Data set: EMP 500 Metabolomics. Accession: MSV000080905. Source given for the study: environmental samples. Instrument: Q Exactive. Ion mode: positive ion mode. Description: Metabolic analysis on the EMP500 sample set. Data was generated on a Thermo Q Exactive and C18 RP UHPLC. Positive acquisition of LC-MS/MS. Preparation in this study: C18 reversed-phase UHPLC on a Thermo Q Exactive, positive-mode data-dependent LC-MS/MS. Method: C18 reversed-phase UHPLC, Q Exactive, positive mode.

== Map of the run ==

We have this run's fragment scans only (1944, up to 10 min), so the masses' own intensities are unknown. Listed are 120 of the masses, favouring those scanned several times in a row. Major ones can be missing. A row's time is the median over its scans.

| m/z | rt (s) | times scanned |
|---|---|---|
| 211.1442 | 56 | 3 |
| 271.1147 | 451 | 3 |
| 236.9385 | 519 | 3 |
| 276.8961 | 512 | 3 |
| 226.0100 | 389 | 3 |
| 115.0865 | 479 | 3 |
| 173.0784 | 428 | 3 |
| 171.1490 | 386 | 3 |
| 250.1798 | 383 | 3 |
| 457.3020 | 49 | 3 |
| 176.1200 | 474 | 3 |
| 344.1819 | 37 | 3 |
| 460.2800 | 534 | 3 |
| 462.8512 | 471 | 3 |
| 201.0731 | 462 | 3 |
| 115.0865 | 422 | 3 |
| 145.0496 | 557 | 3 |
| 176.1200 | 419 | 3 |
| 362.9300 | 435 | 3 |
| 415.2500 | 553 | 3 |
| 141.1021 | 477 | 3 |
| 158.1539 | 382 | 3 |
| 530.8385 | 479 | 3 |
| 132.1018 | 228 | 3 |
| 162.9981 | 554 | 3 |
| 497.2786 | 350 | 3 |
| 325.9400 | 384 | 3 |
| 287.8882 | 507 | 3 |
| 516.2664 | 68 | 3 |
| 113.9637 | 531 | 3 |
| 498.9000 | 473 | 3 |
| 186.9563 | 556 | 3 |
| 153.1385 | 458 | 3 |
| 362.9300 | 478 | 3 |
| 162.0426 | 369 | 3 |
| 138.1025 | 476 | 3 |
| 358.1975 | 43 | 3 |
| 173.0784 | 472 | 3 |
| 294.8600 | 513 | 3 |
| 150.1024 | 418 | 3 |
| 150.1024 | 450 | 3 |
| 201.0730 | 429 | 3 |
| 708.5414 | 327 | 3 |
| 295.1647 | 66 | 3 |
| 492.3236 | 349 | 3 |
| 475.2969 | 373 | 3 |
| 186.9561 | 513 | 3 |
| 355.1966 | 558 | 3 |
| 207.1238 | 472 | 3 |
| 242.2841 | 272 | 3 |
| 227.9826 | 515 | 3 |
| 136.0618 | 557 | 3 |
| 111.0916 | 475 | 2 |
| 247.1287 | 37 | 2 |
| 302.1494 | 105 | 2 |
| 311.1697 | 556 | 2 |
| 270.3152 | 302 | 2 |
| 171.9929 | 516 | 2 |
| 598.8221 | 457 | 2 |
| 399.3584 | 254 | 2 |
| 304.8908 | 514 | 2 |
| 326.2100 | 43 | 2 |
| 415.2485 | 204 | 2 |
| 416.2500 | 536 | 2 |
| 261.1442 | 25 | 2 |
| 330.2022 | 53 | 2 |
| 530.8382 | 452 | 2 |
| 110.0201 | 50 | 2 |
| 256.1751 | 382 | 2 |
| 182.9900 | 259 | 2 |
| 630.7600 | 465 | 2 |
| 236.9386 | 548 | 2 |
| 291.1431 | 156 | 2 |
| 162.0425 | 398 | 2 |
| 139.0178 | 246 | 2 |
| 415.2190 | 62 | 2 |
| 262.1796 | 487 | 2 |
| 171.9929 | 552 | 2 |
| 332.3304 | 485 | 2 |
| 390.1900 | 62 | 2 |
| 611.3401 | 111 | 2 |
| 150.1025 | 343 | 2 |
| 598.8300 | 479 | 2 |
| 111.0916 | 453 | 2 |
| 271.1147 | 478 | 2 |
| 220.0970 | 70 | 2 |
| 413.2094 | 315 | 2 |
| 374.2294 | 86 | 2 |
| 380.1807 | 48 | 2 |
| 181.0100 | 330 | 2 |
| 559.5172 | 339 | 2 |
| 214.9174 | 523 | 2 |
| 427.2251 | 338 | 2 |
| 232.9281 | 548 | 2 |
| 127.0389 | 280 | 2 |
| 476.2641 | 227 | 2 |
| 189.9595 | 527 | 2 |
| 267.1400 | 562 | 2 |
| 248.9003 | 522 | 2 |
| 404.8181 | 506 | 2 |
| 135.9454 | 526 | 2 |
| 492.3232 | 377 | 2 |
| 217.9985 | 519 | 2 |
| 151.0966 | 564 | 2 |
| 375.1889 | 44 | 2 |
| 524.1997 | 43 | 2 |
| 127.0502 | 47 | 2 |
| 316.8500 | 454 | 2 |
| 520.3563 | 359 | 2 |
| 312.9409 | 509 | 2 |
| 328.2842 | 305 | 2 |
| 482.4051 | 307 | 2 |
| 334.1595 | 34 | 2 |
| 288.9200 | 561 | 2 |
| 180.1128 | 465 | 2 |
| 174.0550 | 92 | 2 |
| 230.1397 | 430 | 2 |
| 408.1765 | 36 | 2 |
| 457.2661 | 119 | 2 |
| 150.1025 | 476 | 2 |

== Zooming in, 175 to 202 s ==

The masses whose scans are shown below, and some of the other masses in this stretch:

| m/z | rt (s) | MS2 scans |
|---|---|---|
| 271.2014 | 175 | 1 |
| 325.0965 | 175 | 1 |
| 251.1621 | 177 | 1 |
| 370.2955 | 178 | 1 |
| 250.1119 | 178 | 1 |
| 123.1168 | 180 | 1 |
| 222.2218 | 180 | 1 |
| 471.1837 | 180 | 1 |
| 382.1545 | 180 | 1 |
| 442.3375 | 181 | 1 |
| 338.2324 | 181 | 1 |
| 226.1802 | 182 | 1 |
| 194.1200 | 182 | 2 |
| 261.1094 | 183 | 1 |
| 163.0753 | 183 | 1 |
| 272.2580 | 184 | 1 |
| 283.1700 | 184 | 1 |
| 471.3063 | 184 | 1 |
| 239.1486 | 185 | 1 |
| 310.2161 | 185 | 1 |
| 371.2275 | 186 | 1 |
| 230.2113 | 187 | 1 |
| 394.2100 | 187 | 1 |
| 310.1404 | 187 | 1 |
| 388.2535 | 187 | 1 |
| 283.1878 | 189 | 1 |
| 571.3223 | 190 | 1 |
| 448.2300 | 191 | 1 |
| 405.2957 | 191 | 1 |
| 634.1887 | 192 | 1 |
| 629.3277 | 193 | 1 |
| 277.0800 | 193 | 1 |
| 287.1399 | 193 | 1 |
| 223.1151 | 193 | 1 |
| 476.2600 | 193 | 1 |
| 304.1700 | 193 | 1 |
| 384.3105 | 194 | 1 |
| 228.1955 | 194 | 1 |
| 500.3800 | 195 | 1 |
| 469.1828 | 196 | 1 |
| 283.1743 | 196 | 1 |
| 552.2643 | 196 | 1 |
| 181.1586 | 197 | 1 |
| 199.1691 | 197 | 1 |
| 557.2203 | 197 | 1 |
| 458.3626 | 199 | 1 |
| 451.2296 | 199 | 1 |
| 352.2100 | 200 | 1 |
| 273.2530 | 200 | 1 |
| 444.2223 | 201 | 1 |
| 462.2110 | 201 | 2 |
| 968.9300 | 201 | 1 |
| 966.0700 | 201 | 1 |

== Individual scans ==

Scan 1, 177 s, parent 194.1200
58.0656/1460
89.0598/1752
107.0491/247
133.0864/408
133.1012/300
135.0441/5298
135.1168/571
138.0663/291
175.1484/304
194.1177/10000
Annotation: Likely formula C11H15NO2 ([M+H]+, ion C11H16NO2+).
Possible structures for C11H15NO2 [M+H]+ (probability):
- Butyl 4-aminobenzoate, CCCCOC(=O)c1ccc(N)cc1 0.20
- pentyl pyridine-4-carboxylate, CCCCCOC(=O)c1ccncc1 0.04
- other 0.76
Peaks:
- m/z 58.0656 C3H8N+
- m/z 107.0491 C7H7O+
- m/z 133.1012 C10H13+
- m/z 135.0441 C8H7O2+
- m/z 135.1168 C10H15+
- m/z 194.1177 precursor

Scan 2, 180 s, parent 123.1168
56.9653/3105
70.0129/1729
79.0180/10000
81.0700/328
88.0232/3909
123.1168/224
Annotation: Tentative composition C9H15+. Some main peaks are unassigned, so the spectrum may be mixed.

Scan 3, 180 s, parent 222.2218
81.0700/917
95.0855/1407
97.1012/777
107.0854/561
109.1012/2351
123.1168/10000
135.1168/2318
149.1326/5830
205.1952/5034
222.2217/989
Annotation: The ion is C15H28N+.
Peaks:
- m/z 81.0700 C6H9+
- m/z 95.0855 C7H11+
- m/z 97.1012 C7H13+
- m/z 107.0854 C8H11+
- m/z 109.1012 C8H13+
- m/z 123.1168 C9H15+
- m/z 135.1168 C10H15+
- m/z 149.1326 C11H17+
- m/z 205.1952 C15H25+
- m/z 222.2217 precursor

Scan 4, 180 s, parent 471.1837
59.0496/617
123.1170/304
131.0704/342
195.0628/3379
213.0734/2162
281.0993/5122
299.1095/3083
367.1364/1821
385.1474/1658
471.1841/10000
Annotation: Likely CC(O)CC(=O)OC(C)CC(=O)OC(C)CC(=O)OC(C)CC(=O)OC(C)CC(=O)O (C20H32O11, [M+Na]+).
Possible structures for C20H32O11 [M+Na]+ (probability):
- CC(O)CC(=O)OC(C)CC(=O)OC(C)CC(=O)OC(C)CC(=O)OC(C)CC(=O)O 0.77
- other 0.23
Peaks:
- m/z 59.0496 C3H7O+
- m/z 123.1170 C9H15+
- m/z 131.0704 C6H11O3+ from *C(C)OC(=O)CC(C)O
- m/z 195.0628 C8H12NaO4+
- m/z 213.0734 C8H14NaO5+
- m/z 281.0993 C12H18NaO6+
- m/z 299.1095 C12H20NaO7+
- m/z 367.1364 C16H24NaO8+
- m/z 385.1474 C16H26NaO9+
- m/z 471.1841 precursor

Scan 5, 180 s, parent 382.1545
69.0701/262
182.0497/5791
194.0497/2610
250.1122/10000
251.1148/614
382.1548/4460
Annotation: Likely CSc1nc(NCC=C(C)C)c2ncn(C3OC(CO)C(O)C3O)c2n1 (C16H23N5O4S, [M+H]+).
Possible structures for C16H23N5O4S [M+H]+ (probability):
- CSc1nc(NCC=C(C)C)c2ncn(C3OC(CO)C(O)C3O)c2n1 0.77
- other 0.23
Peaks:
- m/z 182.0497 C6H8N5S+
- m/z 194.0497 C7H8N5S+
- m/z 250.1122 C11H16N5S+ from *n1cnc2c(NCC=C(C)C)nc(SC)nc21
- m/z 382.1548 precursor

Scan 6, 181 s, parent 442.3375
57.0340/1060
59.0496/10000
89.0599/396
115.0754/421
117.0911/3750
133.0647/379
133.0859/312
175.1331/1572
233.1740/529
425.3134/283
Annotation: Likely PPG (7), CC(O)COC(C)COC(C)COC(C)COC(C)COC(C)COC(C)CO (C21H44O8, [M+NH4]+).
Possible structures for C21H44O8 [M+NH4]+ (probability):
- PPG (7), CC(O)COC(C)COC(C)COC(C)COC(C)COC(C)COC(C)CO 0.86
- CC(O)COCC(C)OCC(C)OCC(C)OCC(C)OCC(C)OCC(C)O 0.03
- other 0.11
Peaks:
- m/z 57.0340 C3H5O+
- m/z 59.0496 C3H7O+
- m/z 115.0754 C6H11O2+
- m/z 117.0911 C6H13O2+
- m/z 175.1331 C9H19O3+
- m/z 233.1740 C12H25O4+

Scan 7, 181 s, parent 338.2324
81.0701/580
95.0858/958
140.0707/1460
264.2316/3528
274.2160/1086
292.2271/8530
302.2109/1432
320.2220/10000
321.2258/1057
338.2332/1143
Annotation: Likely formula C19H31NO4 ([M+H]+, ion C19H32NO4+).
Peaks:
- m/z 81.0701 C6H9+
- m/z 95.0858 C7H11+
- m/z 140.0707 C7H10NO2+
- m/z 264.2316 C17H30NO+
- m/z 274.2160 C18H28NO+
- m/z 292.2271 C18H30NO2+
- m/z 302.2109 C19H28NO2+
- m/z 320.2220 C19H30NO3+
- m/z 338.2332 precursor

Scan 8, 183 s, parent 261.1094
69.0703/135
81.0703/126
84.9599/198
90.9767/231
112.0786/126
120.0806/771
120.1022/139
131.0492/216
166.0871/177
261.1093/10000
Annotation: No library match. No formula scored well. By mass alone: 120.1022 C5H14NO2+, 120.0806 C8H10N+, 81.0703 C6H9+, 69.0703 C5H9+.

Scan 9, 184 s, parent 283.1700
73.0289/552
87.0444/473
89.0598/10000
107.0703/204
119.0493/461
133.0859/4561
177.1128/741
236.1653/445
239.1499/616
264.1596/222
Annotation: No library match. No formula scored well. By mass alone: 133.0859 C6H13O3+, 89.0598 C4H9O2+, 73.0289 C3H5O2+.

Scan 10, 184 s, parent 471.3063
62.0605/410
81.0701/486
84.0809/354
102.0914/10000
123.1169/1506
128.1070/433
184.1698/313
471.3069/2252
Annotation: Tentative composition C24H43N2O7+.
Peaks:
- m/z 62.0605 C2H8NO+
- m/z 81.0701 C6H9+
- m/z 102.0914 C5H12NO+
- m/z 123.1169 C9H15+
- m/z 128.1070 C7H14NO+
- m/z 471.3069 precursor

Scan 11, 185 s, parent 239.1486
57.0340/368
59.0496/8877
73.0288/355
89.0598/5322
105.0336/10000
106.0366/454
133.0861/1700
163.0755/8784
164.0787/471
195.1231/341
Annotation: Tentatively pentaethylene glycol, OCCOCCOCCOCCOCCO (C10H22O6, [M+H]+).
Possible structures for C10H22O6 [M+H]+ (probability):
- pentaethylene glycol, OCCOCCOCCOCCOCCO 0.53
- other 0.47
Peaks:
- m/z 59.0496 C3H7O+
- m/z 89.0598 C4H9O2+
- m/z 105.0336 C7H5O+
- m/z 133.0861 C6H13O3+

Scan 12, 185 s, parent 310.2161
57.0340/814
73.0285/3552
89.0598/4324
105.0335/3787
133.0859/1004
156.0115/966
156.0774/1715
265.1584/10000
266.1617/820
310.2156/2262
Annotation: The ion is C21H28NO+. Likely class: Benzene and substituted derivatives.
Peaks:
- m/z 57.0340 C3H5O+
- m/z 105.0335 C7H5O+
- m/z 265.1584 C19H21O+
- m/z 310.2156 precursor

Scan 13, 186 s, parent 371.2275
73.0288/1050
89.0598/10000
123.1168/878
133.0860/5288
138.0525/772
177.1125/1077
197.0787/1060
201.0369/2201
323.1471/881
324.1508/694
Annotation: Tentatively Octaethylene glycol, OCCOCCOCCOCCOCCOCCOCCOCCO (C16H34O9, [M+H]+). This ion alone may not settle the call.
Peaks:
- m/z 73.0288 C3H5O2+
- m/z 89.0598 C4H9O2+
- m/z 123.1168 C9H15+
- m/z 133.0860 C6H13O3+
- m/z 177.1125 C8H17O4+

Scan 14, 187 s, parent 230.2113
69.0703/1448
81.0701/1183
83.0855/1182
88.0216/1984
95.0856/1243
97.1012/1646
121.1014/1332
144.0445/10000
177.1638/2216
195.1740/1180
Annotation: The ion is C13H28NO2+.

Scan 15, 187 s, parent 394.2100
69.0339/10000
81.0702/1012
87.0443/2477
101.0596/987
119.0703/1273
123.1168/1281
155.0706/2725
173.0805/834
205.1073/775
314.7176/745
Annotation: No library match. No formula scored well. By mass alone: 155.0706 C8H11O3+, 123.1168 C9H15+, 119.0703 C5H11O3+, 101.0596 C5H9O2+, 87.0443 C4H7O2+, 81.0702 C6H9+, 69.0339 C4H5O+.

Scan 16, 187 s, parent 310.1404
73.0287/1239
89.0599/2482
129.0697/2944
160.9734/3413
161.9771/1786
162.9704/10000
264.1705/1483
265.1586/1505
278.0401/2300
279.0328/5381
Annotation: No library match. No formula scored well. By mass alone: 129.0697 C10H9+, 89.0599 C4H9O2+, 73.0287 C3H5O2+.

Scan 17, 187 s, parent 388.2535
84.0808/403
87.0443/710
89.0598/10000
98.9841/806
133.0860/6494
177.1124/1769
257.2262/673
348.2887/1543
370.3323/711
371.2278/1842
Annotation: Likely Octaethylene glycol, OCCOCCOCCOCCOCCOCCOCCOCCO (C16H34O9, [M+NH4]+).
Possible structures for C16H34O9 [M+NH4]+ (probability):
- Octaethylene glycol, OCCOCCOCCOCCOCCOCCOCCOCCO 0.87
- other 0.13
Peaks:
- m/z 87.0443 C4H7O2+
- m/z 89.0598 C4H9O2+ from *CCOCCO
- m/z 133.0860 C6H13O3+ from *CCOCCOCCO
- m/z 177.1124 C8H17O4+ from *CCOCCOCCOCCO
- m/z 371.2278 C16H35O9+

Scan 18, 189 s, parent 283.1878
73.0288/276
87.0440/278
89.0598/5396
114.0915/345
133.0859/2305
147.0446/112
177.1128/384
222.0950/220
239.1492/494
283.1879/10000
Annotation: Tentative composition C14H28NaO4+. This scan alone may not settle the call.
Peaks:
- m/z 73.0288 C3H5O2+
- m/z 87.0440 C4H7O2+
- m/z 283.1879 precursor

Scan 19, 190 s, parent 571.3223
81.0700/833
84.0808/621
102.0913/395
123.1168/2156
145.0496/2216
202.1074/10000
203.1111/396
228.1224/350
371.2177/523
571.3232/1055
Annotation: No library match. No formula scored well. By mass alone: 123.1168 C9H15+, 84.0808 C5H10N+, 81.0700 C6H9+.

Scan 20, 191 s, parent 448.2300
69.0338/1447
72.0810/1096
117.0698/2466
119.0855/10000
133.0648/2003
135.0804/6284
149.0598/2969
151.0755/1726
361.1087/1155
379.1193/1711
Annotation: Tentative composition C24H34NO7+.
Peaks:
- m/z 69.0338 C4H5O+
- m/z 117.0698 C9H9+
- m/z 119.0855 C9H11+
- m/z 133.0648 C9H9O+
- m/z 135.0804 C9H11O+
- m/z 149.0598 C9H9O2+
- m/z 151.0755 C9H11O2+

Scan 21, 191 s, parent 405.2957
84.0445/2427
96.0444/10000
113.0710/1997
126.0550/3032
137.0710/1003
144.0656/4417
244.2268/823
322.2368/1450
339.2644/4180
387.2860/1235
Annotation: Likely formula C20H40N2O6 ([M+H]+, ion C20H41N2O6+).
Peaks:
- m/z 84.0445 C4H6NO+
- m/z 96.0444 C5H6NO+
- m/z 113.0710 C5H9N2O+
- m/z 126.0550 C6H8NO2+
- m/z 137.0710 C7H9N2O+
- m/z 144.0656 C6H10NO3+
- m/z 244.2268 C14H30NO2+
- m/z 322.2368 C19H32NO3+
- m/z 339.2644 C19H35N2O3+
- m/z 387.2860 C20H39N2O5+

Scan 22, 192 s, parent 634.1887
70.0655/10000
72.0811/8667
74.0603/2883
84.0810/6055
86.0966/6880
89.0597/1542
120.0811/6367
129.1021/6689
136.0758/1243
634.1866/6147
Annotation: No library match. No formula scored well. By mass alone: 136.0758 C8H10NO+, 129.1021 C6H13N2O+, 120.0811 C8H10N+, 89.0597 C4H9O2+, 86.0966 C5H12N+, 84.0810 C5H10N+, 74.0603 C3H8NO+, 72.0811 C4H10N+, 70.0655 C4H8N+.

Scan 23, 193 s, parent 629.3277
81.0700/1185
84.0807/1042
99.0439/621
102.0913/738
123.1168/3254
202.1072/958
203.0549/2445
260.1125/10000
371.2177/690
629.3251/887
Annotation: Tentative composition C30H49N2O12+.
Peaks:
- m/z 81.0700 C6H9+
- m/z 84.0807 C5H10N+
- m/z 99.0439 C5H7O2+
- m/z 102.0913 C5H12NO+
- m/z 123.1168 C9H15+
- m/z 202.1072 C9H16NO4+
- m/z 203.0549 C8H11O6+
- m/z 260.1125 C11H18NO6+
- m/z 371.2177 C18H31N2O6+
- m/z 629.3251 precursor

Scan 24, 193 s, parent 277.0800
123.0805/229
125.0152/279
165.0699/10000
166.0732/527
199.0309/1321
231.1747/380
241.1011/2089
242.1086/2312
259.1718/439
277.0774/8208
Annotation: Tentative composition C19H14Cl+.
Peaks:
- m/z 165.0699 C13H9+
- m/z 199.0309 C13H8Cl+
- m/z 241.1011 C19H13+
- m/z 242.1086 C19H14+•
- m/z 277.0774 precursor

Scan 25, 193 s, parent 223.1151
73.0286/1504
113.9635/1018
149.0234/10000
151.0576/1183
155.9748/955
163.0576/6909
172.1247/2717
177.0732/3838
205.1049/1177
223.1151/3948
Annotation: Likely formula C13H18OS ([M+H]+, ion C13H19OS+). This scan alone may not settle the call.
Peaks:
- m/z 151.0576 C9H11S+
- m/z 163.0576 C10H11S+
- m/z 172.1247 C13H16+•
- m/z 177.0732 C11H13S+
- m/z 205.1049 C13H17S+
- m/z 223.1151 precursor

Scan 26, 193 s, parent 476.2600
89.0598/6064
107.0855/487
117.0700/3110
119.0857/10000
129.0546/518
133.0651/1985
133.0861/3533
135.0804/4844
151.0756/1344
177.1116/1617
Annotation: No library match. Candidate ion formulas, none certain: C21H38N3O9+ 0.12. By mass alone: 135.0804 C9H11O+, 133.0861 C6H13O3+, 129.0546 C6H9O3+, 119.0857 C9H11+, 117.0700 C9H9+, 89.0598 C4H9O2+.

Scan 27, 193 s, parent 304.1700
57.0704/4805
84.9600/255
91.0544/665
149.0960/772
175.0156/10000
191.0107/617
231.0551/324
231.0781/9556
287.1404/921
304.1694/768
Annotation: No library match. No formula scored well. By mass alone: 91.0544 C7H7+, 57.0704 C4H9+.

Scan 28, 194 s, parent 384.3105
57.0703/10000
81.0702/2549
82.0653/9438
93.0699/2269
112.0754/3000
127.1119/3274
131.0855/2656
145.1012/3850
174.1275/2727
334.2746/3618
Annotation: The ion is C22H42NO4+.
Peaks:
- m/z 57.0703 C4H9+
- m/z 81.0702 C6H9+
- m/z 82.0653 C5H8N+
- m/z 93.0699 C7H9+
- m/z 112.0754 C6H10NO+
- m/z 127.1119 C8H15O+
- m/z 131.0855 C10H11+
- m/z 145.1012 C11H13+
- m/z 174.1275 C12H16N+
- m/z 334.2746 C21H36NO2+

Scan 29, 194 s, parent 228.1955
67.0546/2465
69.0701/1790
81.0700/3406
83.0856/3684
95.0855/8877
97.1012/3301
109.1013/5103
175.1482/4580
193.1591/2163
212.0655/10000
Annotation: The ion is C13H26NO2+.
Peaks:
- m/z 67.0546 C5H7+
- m/z 69.0701 C5H9+
- m/z 81.0700 C6H9+
- m/z 83.0856 C6H11+
- m/z 95.0855 C7H11+
- m/z 97.1012 C7H13+
- m/z 109.1013 C8H13+
- m/z 175.1482 C13H19+
- m/z 193.1591 C13H21O+

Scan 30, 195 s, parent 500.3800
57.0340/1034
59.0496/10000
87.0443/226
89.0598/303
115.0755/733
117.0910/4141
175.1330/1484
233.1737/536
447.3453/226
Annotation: Likely PPG (8), CC(O)COC(C)COC(C)COC(C)COC(C)COC(C)COC(C)COC(C)CO (C24H50O9, [M+NH4]+).
Possible structures for C24H50O9 [M+NH4]+ (probability):
- PPG (8), CC(O)COC(C)COC(C)COC(C)COC(C)COC(C)COC(C)COC(C)CO 0.72
- CC(O)COC(C)COC(C)COC(C)COCC(C)OCC(C)OCC(C)OCC(C)O 0.06
- other 0.22
Peaks:
- m/z 57.0340 C3H5O+
- m/z 59.0496 C3H7O+
- m/z 115.0755 C6H11O2+
- m/z 117.0910 C6H13O2+
- m/z 175.1330 C9H19O3+
- m/z 233.1737 C12H25O4+

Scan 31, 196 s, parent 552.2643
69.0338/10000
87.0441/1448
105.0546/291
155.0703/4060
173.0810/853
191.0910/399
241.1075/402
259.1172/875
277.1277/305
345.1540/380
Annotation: Likely CC(O)CC(=O)OC(C)CC(=O)OC(C)CC(=O)OC(C)CC(=O)OC(C)CC(=O)OC(C)CC(=O)O (C24H38O13, [M+NH4]+). Likely class: Carboxylic acids and derivatives.
Possible structures for C24H38O13 [M+NH4]+ (probability):
- CC(O)CC(=O)OC(C)CC(=O)OC(C)CC(=O)OC(C)CC(=O)OC(C)CC(=O)OC(C)CC(=O)O 0.79
- other 0.21
Peaks:
- m/z 69.0338 C4H5O+
- m/z 87.0441 C4H7O2+
- m/z 155.0703 C8H11O3+
- m/z 173.0810 C8H13O4+
- m/z 241.1075 C12H17O5+
- m/z 259.1172 C12H19O6+

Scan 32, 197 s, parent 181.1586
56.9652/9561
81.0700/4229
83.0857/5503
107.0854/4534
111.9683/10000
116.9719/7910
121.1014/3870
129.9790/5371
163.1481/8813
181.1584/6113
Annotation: The ion is C12H21O+.

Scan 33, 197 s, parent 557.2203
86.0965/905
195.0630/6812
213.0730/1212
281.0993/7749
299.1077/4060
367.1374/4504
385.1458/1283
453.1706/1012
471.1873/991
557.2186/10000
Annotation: Elutes with scan 31, and together they fit one molecule, C24H38O13, as [M+NH4]+ there and [M+Na]+ here. From this scan alone: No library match. No formula scored well. By mass alone: 86.0965 C5H12N+.

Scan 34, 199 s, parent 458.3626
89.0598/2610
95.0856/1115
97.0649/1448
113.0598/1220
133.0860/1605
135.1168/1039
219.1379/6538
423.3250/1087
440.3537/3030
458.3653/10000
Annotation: The ion is C29H48NO3+.
Peaks:
- m/z 95.0856 C7H11+
- m/z 97.0649 C6H9O+
- m/z 113.0598 C6H9O2+
- m/z 135.1168 C10H15+
- m/z 219.1379 C14H19O2+
- m/z 423.3250 C29H43O2+
- m/z 440.3537 C29H46NO2+
- m/z 458.3653 precursor

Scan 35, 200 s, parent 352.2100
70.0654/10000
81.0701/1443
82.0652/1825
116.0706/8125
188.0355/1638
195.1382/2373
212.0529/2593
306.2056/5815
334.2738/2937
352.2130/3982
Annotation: Likely formula C19H29NO5 ([M+H]+, ion C19H30NO5+). Likely class: Carboxylic acids and derivatives.
Peaks:
- m/z 70.0654 C4H8N+
- m/z 81.0701 C6H9+
- m/z 82.0652 C5H8N+
- m/z 116.0706 C5H10NO2+
- m/z 195.1382 C12H19O2+
- m/z 306.2056 C18H28NO3+
- m/z 352.2130 precursor

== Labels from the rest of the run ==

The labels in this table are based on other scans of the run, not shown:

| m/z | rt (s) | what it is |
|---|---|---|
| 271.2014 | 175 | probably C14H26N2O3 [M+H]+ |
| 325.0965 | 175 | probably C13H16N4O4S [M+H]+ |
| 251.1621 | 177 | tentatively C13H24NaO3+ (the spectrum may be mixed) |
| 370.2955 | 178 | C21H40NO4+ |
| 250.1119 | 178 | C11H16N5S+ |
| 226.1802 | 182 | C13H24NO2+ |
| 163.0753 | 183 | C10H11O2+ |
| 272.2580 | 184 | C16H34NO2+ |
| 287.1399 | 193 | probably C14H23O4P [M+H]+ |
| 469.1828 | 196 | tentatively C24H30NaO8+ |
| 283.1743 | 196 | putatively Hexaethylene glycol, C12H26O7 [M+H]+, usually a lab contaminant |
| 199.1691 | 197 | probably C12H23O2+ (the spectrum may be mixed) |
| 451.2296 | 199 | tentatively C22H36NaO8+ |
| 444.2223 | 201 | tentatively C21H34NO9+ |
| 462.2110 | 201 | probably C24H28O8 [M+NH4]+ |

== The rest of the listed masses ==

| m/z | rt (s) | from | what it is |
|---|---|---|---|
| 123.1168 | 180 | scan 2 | tentatively C9H15+ (the spectrum may be mixed) |
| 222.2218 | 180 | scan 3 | C15H28N+ |
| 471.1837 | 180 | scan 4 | likely CC(O)CC(=O)OC(C)CC(=O)OC(C)CC(=O)OC(C)CC(=O)OC(C)CC(=O)O, C20H32O11 [M+Na]+ |
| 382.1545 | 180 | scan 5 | likely CSc1nc(NCC=C(C)C)c2ncn(C3OC(CO)C(O)C3O)c2n1, C16H23N5O4S [M+H]+ |
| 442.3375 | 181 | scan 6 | likely PPG (7), C21H44O8 [M+NH4]+, usually a lab contaminant |
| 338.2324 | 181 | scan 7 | probably C19H31NO4 [M+H]+ |
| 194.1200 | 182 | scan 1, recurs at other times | probably C11H15NO2 [M+H]+ (perhaps background, or a peak's tail) |
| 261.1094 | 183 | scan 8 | not assigned |
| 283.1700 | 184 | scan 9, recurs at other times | not assigned (perhaps background, or a peak's tail) |
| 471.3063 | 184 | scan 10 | tentatively C24H43N2O7+ |
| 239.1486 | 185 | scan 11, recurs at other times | tentatively pentaethylene glycol, C10H22O6 [M+H]+, usually a lab contaminant (perhaps background, or a peak's tail) |
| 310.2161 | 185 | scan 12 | C21H28NO+ |
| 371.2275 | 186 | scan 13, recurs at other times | tentatively Octaethylene glycol, C16H34O9 [M+H]+, usually a lab contaminant (perhaps background, or a peak's tail) |
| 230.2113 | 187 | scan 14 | probably C13H28NO2+ |
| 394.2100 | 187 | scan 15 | not assigned |
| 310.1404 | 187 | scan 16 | not assigned |
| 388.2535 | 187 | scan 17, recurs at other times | likely Octaethylene glycol, C16H34O9 [M+NH4]+, usually a lab contaminant (perhaps background, or a peak's tail) |
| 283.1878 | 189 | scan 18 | tentatively C14H28NaO4+ |
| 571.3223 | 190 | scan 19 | not assigned |
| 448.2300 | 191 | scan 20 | tentatively C24H34NO7+ |
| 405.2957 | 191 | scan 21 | probably C20H40N2O6 [M+H]+ |
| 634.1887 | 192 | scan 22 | not assigned |
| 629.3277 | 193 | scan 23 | tentatively C30H49N2O12+ |
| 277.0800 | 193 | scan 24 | tentatively C19H14Cl+ |
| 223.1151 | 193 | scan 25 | probably C13H18OS [M+H]+ |
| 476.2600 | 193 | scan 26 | not assigned |
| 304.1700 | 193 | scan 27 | not assigned |
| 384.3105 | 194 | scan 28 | C22H42NO4+ |
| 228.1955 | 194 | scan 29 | C13H26NO2+ |
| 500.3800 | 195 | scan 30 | likely PPG (8), C24H50O9 [M+NH4]+, usually a lab contaminant |
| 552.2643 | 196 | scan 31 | likely CC(O)CC(=O)OC(C)CC(=O)OC(C)CC(=O)OC(C)CC(=O)OC(C)CC(=O)OC(C)CC(=O)O, C24H38O13 [M+NH4]+, usually a lab contaminant |
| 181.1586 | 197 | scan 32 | probably C12H21O+ |
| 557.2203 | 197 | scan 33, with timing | probably [M+Na]+ of the molecule that gives 552.2643 (C24H38O13), usually a lab contaminant |
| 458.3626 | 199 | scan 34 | C29H48NO3+ |
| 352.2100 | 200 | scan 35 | probably C19H29NO5 [M+H]+ |
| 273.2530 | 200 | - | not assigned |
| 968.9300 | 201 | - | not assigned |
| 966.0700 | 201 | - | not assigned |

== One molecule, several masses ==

- At 196 s, 2 masses probably come from one molecule, likely CC(O)CC(=O)OC(C)CC(=O)OC(C)CC(=O)OC(C)CC(=O)OC(C)CC(=O)OC(C)CC(=O)O (C24H38O13), usually a lab contaminant: 552.2643 [M+NH4]+ and 557.2203 [M+Na]+.